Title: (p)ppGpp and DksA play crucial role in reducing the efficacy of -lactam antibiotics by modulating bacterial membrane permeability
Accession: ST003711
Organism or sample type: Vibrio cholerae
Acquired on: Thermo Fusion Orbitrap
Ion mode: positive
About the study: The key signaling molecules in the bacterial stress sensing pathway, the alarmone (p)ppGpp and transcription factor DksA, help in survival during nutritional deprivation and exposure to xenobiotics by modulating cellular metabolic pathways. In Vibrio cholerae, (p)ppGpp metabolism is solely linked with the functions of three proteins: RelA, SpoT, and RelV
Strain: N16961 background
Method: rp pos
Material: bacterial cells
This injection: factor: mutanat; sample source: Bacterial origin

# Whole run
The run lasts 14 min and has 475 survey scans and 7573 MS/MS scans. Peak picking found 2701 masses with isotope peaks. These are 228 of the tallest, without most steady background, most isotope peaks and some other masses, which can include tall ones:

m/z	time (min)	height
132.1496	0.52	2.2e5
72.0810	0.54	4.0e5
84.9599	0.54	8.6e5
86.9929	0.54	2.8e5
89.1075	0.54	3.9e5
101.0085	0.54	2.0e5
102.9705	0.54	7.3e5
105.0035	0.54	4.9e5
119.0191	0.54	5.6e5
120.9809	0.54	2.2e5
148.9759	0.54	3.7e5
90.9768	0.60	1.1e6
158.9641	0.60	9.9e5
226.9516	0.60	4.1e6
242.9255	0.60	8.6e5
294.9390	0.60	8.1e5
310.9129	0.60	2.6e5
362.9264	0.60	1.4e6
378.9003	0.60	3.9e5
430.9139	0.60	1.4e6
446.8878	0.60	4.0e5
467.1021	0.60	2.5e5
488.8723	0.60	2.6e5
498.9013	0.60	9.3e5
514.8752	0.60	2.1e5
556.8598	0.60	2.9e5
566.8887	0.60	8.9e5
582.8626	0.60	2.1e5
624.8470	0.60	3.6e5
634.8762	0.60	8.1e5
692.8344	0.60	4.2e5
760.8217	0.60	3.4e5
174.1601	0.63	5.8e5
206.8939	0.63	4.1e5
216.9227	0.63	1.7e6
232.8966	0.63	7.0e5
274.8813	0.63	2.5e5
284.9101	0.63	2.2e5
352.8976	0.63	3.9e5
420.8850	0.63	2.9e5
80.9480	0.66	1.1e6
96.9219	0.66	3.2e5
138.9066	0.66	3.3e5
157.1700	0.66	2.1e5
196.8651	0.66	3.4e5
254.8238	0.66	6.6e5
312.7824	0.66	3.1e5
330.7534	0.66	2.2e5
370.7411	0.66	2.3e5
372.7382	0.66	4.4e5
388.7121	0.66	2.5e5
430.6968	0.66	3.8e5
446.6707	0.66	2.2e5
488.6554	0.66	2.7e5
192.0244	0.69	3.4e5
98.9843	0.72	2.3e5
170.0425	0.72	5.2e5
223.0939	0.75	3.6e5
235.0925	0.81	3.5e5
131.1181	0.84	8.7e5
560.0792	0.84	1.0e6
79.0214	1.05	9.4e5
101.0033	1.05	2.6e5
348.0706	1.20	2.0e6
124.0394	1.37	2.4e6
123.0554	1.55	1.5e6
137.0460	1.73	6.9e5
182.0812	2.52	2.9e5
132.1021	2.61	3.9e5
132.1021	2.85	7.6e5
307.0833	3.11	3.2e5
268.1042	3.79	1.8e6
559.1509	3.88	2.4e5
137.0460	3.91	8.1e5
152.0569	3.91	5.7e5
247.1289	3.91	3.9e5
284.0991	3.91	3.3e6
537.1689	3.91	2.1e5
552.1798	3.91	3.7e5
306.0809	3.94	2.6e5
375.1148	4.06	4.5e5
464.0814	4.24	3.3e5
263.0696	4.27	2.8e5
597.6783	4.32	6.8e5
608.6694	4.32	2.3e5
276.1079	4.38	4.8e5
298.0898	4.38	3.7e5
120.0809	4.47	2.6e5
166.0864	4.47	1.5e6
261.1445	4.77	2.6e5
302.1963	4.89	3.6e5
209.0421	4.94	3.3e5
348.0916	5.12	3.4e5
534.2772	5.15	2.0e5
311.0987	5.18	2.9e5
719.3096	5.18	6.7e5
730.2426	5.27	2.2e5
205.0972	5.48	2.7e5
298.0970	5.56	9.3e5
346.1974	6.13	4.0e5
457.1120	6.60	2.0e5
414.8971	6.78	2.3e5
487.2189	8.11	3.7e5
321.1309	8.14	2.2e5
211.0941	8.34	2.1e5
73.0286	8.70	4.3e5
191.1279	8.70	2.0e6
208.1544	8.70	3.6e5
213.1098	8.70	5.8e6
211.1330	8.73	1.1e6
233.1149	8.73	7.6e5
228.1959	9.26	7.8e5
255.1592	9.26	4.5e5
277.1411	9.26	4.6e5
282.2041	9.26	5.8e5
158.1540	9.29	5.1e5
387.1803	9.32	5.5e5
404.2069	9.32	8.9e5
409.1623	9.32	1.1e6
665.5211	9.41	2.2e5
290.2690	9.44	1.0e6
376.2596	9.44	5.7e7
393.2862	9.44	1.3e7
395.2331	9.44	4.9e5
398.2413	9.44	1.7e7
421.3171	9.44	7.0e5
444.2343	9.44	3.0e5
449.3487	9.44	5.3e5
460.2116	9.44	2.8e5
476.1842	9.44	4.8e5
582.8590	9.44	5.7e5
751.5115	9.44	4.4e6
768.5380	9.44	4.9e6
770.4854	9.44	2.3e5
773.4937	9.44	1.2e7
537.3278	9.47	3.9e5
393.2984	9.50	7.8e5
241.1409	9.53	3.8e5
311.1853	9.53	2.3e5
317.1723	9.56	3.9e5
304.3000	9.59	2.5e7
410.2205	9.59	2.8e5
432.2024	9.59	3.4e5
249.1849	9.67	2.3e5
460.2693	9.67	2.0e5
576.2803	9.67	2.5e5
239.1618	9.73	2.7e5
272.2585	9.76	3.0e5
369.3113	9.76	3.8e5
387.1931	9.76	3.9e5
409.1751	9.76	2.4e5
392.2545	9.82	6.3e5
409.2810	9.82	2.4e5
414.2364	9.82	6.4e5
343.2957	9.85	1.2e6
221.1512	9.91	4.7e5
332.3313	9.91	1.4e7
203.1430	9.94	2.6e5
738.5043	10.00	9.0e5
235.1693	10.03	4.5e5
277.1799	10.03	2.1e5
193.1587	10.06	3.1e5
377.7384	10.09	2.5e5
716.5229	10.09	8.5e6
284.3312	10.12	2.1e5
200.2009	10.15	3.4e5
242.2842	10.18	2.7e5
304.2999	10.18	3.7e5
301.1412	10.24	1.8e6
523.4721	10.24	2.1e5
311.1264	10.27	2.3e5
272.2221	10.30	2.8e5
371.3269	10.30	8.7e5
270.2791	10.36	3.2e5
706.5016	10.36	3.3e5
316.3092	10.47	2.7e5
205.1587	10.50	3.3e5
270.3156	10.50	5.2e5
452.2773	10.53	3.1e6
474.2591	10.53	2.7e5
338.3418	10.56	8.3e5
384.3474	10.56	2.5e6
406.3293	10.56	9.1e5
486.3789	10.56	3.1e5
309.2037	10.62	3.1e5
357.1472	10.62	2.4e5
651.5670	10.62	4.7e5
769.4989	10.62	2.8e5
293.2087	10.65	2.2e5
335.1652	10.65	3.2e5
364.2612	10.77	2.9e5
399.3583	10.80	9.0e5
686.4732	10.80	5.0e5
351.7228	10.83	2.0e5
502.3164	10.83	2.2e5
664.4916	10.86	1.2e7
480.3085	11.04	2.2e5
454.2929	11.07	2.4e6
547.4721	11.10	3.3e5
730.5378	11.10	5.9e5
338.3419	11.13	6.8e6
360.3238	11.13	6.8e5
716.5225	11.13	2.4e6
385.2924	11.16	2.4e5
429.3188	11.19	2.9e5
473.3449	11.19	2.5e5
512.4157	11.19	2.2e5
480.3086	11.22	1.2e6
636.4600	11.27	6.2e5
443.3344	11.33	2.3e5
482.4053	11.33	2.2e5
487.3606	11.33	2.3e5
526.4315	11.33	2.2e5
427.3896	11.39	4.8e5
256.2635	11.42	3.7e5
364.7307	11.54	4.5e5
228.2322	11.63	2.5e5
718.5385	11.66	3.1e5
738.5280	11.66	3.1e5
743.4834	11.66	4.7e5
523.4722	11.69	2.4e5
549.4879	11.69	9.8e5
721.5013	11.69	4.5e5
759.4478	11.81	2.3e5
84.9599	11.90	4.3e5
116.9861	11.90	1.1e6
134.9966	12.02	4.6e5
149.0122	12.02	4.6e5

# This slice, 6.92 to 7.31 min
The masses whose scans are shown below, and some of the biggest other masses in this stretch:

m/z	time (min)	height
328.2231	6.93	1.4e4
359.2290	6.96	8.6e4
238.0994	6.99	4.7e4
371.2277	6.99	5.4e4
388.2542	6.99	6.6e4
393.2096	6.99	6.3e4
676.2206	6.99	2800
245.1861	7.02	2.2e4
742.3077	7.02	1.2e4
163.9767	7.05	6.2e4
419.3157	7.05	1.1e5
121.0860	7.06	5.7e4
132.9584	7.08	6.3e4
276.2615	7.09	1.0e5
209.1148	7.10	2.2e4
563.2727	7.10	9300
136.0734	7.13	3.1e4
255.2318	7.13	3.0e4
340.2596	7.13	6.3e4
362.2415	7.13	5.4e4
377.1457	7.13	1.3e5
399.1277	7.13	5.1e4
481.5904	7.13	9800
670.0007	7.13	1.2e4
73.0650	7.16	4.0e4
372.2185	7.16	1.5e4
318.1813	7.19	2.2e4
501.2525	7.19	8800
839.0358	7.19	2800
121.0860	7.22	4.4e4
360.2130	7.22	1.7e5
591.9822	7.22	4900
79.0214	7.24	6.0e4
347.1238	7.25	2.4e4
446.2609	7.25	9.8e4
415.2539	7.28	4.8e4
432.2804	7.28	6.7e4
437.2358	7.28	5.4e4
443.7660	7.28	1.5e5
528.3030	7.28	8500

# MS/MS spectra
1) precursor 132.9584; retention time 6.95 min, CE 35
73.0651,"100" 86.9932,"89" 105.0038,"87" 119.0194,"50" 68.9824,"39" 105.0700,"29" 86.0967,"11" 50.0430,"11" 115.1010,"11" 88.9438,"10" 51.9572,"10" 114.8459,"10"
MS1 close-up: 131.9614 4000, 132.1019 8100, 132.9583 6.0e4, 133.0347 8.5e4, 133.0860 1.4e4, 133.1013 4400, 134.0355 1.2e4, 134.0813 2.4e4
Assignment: No confident match or formula. The spectrum may be mixed.

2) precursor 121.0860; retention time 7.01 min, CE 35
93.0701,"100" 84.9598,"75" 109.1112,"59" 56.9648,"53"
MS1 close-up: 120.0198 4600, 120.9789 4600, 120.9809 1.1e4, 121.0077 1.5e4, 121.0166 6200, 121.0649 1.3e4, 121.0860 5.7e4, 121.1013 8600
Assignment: Best ion formula, uncertain: C5H13O3+. Some main peaks are unassigned, so the spectrum may be mixed. The spectrum may be mixed.

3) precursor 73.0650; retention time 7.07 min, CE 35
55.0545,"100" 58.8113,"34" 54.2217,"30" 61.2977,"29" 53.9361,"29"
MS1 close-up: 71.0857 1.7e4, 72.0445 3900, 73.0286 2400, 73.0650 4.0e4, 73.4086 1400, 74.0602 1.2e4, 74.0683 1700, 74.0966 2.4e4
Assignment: Ion formula C4H9O+; adduct and structure open.

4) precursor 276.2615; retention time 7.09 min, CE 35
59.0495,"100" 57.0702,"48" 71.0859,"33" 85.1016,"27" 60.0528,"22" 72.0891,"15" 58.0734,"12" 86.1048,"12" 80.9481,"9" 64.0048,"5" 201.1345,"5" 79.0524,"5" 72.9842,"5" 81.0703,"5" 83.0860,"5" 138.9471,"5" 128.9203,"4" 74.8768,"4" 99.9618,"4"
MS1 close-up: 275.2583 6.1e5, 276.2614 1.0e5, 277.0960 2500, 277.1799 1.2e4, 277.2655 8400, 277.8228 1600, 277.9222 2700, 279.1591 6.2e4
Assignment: Ion C16H35O3+, likely [M+H]+ of C16H34O3; structure open. What was isolated is the M+1 isotope of that ion. (p = 0.92)

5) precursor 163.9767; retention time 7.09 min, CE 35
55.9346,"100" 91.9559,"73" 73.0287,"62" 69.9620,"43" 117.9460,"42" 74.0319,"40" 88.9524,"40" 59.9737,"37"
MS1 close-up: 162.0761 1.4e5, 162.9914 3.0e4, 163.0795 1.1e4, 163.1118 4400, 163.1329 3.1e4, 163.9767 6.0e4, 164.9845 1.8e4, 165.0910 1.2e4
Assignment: Likely iron adduct ion: FeC3H8O4+. A better scan would help confirm this. (p = 0.83)

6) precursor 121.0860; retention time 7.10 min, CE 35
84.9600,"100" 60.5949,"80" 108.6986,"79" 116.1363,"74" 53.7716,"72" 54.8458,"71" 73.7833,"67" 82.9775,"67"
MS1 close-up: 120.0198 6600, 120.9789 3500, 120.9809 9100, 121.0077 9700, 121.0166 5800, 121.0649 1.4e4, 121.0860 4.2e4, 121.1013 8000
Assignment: Best ion formula, uncertain: C5H13O3+. Some main peaks are unassigned, so the spectrum may be mixed. The spectrum may be mixed.

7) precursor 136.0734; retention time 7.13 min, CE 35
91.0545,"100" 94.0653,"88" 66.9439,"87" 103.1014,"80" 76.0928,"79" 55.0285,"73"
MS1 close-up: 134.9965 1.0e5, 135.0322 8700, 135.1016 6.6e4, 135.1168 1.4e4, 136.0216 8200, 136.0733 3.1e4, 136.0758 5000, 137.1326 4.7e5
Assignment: Ion formula C6H11NNaO+; adduct and structure open. Another ion of the same compound would help confirm this.

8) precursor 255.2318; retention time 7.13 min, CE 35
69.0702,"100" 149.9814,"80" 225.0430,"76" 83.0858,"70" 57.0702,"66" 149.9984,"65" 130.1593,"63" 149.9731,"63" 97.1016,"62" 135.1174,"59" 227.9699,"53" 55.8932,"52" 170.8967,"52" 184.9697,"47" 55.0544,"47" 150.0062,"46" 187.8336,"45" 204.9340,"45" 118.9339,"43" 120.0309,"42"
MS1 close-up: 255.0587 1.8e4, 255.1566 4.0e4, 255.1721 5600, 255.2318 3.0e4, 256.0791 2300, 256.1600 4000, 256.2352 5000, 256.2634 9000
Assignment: Ion formula C16H31O2+; adduct and structure open. The spectrum may be mixed.

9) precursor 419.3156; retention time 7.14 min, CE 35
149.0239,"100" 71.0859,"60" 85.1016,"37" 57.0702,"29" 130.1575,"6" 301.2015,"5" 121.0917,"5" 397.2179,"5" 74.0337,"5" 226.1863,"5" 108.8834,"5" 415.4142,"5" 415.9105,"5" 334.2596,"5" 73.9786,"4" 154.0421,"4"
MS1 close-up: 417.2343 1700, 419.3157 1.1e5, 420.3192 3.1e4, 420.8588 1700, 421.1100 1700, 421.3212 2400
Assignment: Tentative formulas, best first: C26H43O4+ 0.82. Top candidate: [M+H]+ of C26H42O4. Under C26H43O4+: peaks explained: 149.0239 C8H5O3+, 85.1016 C6H13+, 71.0859 C5H11+, 57.0702 C4H9+. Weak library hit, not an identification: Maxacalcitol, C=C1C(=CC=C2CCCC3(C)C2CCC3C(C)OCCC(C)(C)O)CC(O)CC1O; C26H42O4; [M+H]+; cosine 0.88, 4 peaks.

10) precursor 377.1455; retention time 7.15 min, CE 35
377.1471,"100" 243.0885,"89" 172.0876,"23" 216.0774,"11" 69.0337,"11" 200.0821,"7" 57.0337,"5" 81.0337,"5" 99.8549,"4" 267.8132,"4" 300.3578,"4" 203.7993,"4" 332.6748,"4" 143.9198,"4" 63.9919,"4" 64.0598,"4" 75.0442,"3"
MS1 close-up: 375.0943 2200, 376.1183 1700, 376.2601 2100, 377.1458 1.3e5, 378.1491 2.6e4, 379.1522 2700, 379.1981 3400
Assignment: Level 3: C17H20N4O6 | [M+H]+ | Riboflavin or isomer | Cc1cc2nc3c(=O)[nH]c(=O)nc-3n(CC(O)C(O)C(O)CO)c2cc1C. Compound class: Organoheterocyclic compounds / Pteridines and derivatives.
Peak formulas, by exact mass:
m/z 69.0337 C4H5O+
m/z 75.0442 C3H7O2+
m/z 81.0337 C5H5O+
m/z 172.0876 C10H10N3+
m/z 200.0821 C11H10N3O+
m/z 216.0774 C11H10N3O2+
m/z 243.0885 C12H11N4O2+
m/z 377.1471 C17H21N4O6+ (precursor)

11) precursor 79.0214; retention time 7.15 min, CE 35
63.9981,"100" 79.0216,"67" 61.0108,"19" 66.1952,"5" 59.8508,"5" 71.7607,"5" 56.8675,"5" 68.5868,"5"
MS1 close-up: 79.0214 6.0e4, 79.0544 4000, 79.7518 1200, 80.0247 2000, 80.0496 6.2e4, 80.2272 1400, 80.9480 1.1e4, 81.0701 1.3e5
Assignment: Dimethyl sulfoxide, C[S+](C)[O-]; C2H6OS, [M+H]+. No standard was run. (p = 0.90).
Peak formulas, by exact mass:
m/z 61.0108 C2H5S+ loss of H2O
m/z 79.0216 C2H7OS+ (precursor)
Structure candidates for C2H6OS [M+H]+, most likely first:
Dimethyl sulfoxide, C[S+](C)[O-], p=0.90
none of these, p=0.10

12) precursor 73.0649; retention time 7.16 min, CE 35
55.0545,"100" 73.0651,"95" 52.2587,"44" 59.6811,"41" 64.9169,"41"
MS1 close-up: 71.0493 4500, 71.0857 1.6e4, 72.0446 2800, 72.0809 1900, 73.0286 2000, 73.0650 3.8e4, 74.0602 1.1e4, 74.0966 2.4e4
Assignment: Ion formula C4H9O+; adduct and structure open.

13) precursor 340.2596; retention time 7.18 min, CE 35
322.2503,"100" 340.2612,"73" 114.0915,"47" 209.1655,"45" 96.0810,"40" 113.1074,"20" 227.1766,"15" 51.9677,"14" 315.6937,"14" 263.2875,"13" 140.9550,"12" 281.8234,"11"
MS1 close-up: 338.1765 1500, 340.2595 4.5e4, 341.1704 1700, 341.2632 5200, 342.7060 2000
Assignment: Likely O=C1CCCCCNC(=O)CCCCCNC(=O)CCCCCN1 (C18H33N3O3, [M+H]+). (p = 0.73). Likely class: Lactams.
Peak formulas, by exact mass:
m/z 96.0810 C6H10N+
m/z 113.1074 C6H13N2+
m/z 114.0915 C6H12NO+
m/z 209.1655 C12H21N2O+
m/z 227.1766 C12H23N2O2+
m/z 322.2503 C18H32N3O2+ loss of H2O
m/z 340.2612 C18H34N3O3+ (precursor)
Structure candidates for C18H33N3O3 [M+H]+, most likely first:
O=C1CCCCCNC(=O)CCCCCNC(=O)CCCCCN1, p=0.73
none of these, p=0.27

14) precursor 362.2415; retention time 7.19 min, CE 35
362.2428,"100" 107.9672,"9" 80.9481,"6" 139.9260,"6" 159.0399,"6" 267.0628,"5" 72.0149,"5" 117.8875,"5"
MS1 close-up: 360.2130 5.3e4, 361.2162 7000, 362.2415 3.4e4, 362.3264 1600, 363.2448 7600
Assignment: Appears at about the same time as scan 13, and together they fit one molecule, C18H33N3O3, as [M+H]+ there and [M+Na]+ here. That would make the ion C18H33N3NaO3+.

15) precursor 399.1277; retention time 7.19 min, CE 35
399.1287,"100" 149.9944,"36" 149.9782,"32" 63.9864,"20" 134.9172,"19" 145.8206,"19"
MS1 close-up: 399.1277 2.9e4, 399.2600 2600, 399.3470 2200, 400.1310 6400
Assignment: Comes out with scan 10, and together they fit one molecule, C17H20N4O6, as [M+H]+ there and [M+Na]+ here. Tentatively Riboflavin, Cc1cc2nc3c(=O)[nH]c(=O)nc-3n(CC(O)C(O)C(O)CO)c2cc1C (C17H20N4O6, [M+Na]+). (p = 0.67) Likely class: Pteridines and derivatives. Another ion of the same compound would help confirm this.

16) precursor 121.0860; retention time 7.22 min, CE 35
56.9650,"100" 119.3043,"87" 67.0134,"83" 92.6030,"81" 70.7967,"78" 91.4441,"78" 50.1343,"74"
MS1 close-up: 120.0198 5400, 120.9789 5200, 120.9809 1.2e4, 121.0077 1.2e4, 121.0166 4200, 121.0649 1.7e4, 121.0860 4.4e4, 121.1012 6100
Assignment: Best ion formula, uncertain: C5H13O3+. A better scan would help confirm this. Some main peaks are unassigned, so the spectrum may be mixed. The spectrum may be mixed.

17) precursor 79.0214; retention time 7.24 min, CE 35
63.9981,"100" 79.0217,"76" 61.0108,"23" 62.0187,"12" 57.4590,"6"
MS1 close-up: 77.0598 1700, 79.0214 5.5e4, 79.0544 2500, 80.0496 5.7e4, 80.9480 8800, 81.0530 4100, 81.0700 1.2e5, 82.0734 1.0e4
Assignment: Dimethyl sulfoxide, C[S+](C)[O-]; C2H6OS, [M+H]+. No standard was run. (p = 0.90).
Peak formulas, by exact mass:
m/z 61.0108 C2H5S+ loss of H2O
m/z 79.0217 C2H7OS+ (precursor)
Structure candidates for C2H6OS [M+H]+, most likely first:
Dimethyl sulfoxide, C[S+](C)[O-], p=0.90
none of these, p=0.10

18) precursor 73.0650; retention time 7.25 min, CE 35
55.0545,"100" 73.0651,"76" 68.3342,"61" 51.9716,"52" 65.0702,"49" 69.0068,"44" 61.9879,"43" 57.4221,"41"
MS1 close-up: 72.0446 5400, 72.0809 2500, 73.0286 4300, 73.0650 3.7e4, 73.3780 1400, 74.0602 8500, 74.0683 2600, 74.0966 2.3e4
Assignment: Ion formula C4H9O+; adduct and structure open. Some main peaks are unassigned, so the spectrum may be mixed.

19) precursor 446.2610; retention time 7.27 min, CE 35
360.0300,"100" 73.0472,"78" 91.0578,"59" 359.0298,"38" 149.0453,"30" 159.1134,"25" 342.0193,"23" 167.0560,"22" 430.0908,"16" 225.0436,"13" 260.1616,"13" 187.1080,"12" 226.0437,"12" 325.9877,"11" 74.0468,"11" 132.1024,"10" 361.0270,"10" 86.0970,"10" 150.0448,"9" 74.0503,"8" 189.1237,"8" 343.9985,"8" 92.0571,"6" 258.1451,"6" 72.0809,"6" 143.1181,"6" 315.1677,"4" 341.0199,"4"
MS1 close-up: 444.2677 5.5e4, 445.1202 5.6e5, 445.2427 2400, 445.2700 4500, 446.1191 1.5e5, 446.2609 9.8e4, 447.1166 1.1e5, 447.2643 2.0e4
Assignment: Best ion formula, uncertain: C19H36N5O7+. The call may need more than this one scan. Some main peaks are unassigned, so the spectrum may be mixed. The spectrum may be mixed.

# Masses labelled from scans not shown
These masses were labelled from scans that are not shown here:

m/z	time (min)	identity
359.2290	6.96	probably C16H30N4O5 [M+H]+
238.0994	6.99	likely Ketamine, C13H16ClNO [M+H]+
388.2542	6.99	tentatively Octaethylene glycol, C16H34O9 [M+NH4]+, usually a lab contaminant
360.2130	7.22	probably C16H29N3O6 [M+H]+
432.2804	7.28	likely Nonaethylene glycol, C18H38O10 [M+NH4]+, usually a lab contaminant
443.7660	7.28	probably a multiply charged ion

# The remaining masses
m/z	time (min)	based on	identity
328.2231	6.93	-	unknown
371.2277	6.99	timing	probably [M+H]+ of the molecule that gives 388.2542 (tentatively Octaethylene glycol), usually a lab contaminant
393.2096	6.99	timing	probably [M+Na]+ of the molecule that gives 388.2542 (tentatively Octaethylene glycol), usually a lab contaminant
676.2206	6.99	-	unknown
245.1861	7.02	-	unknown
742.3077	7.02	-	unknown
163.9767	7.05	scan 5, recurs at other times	probably an iron adduct ion (perhaps background, or a peak's tail)
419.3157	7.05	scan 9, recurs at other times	unknown (perhaps background, or a peak's tail)
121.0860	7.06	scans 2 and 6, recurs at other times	tentatively C5H13O3+ (the spectrum may be mixed) (perhaps background, or a peak's tail)
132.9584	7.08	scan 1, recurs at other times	unknown (perhaps background, or a peak's tail)
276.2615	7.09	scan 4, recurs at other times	perhaps an isotope peak of C16H35O3+ (perhaps background, or a peak's tail)
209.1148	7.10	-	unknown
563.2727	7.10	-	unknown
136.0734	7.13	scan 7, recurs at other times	probably C6H11NNaO+ (perhaps background, or a peak's tail)
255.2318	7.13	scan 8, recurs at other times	probably C16H31O2+ (the spectrum may be mixed) (perhaps background, or a peak's tail)
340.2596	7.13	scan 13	likely O=C1CCCCCNC(=O)CCCCCNC(=O)CCCCCN1, C18H33N3O3 [M+H]+, usually a lab contaminant
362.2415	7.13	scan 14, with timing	probably [M+Na]+ of the molecule that gives 340.2596 (likely O=C1CCCCCNC(=O)CCCCCNC(=O)CCCCCN1), usually a lab contaminant
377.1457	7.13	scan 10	tentatively Riboflavin or an isomer, C17H20N4O6 [M+H]+
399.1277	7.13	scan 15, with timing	probably [M+Na]+ of the molecule that gives 377.1457 (tentatively Riboflavin or an isomer)
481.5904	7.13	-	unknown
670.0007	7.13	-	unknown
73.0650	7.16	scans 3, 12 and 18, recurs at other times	probably C4H9O+ (perhaps background, or a peak's tail)
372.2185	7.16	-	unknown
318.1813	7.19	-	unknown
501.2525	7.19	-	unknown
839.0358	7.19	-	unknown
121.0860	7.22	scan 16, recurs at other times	tentatively C5H13O3+ (the spectrum may be mixed) (perhaps background, or a peak's tail)
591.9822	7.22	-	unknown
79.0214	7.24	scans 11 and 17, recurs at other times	Dimethyl sulfoxide, C2H6OS [M+H]+, usually a lab contaminant (perhaps background, or a peak's tail)
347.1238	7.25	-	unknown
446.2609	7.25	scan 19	tentatively C19H36N5O7+ (the spectrum may be mixed)
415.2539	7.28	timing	probably [M+H]+ of the molecule that gives 432.2804 (likely Nonaethylene glycol), usually a lab contaminant
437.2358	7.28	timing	probably [M+Na]+ of the molecule that gives 432.2804 (likely Nonaethylene glycol), usually a lab contaminant
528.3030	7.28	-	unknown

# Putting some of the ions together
- At 6.99 min, 3 masses probably come from one molecule, tentatively Octaethylene glycol (C16H34O9), usually a lab contaminant: 388.2542 [M+NH4]+, 371.2277 [M+H]+ and 393.2096 [M+Na]+.
- At 7.13 min, 2 masses probably come from one molecule, likely O=C1CCCCCNC(=O)CCCCCNC(=O)CCCCCN1 (C18H33N3O3), usually a lab contaminant: 340.2596 [M+H]+ and 362.2415 [M+Na]+.
- At 7.13 min, 2 masses probably come from one molecule, tentatively Riboflavin or an isomer (C17H20N4O6): 377.1457 [M+H]+ and 399.1277 [M+Na]+.
- At 7.28 min, 3 masses probably come from one molecule, likely Nonaethylene glycol (C18H38O10), usually a lab contaminant: 432.2804 [M+NH4]+, 415.2539 [M+H]+ and 437.2358 [M+Na]+.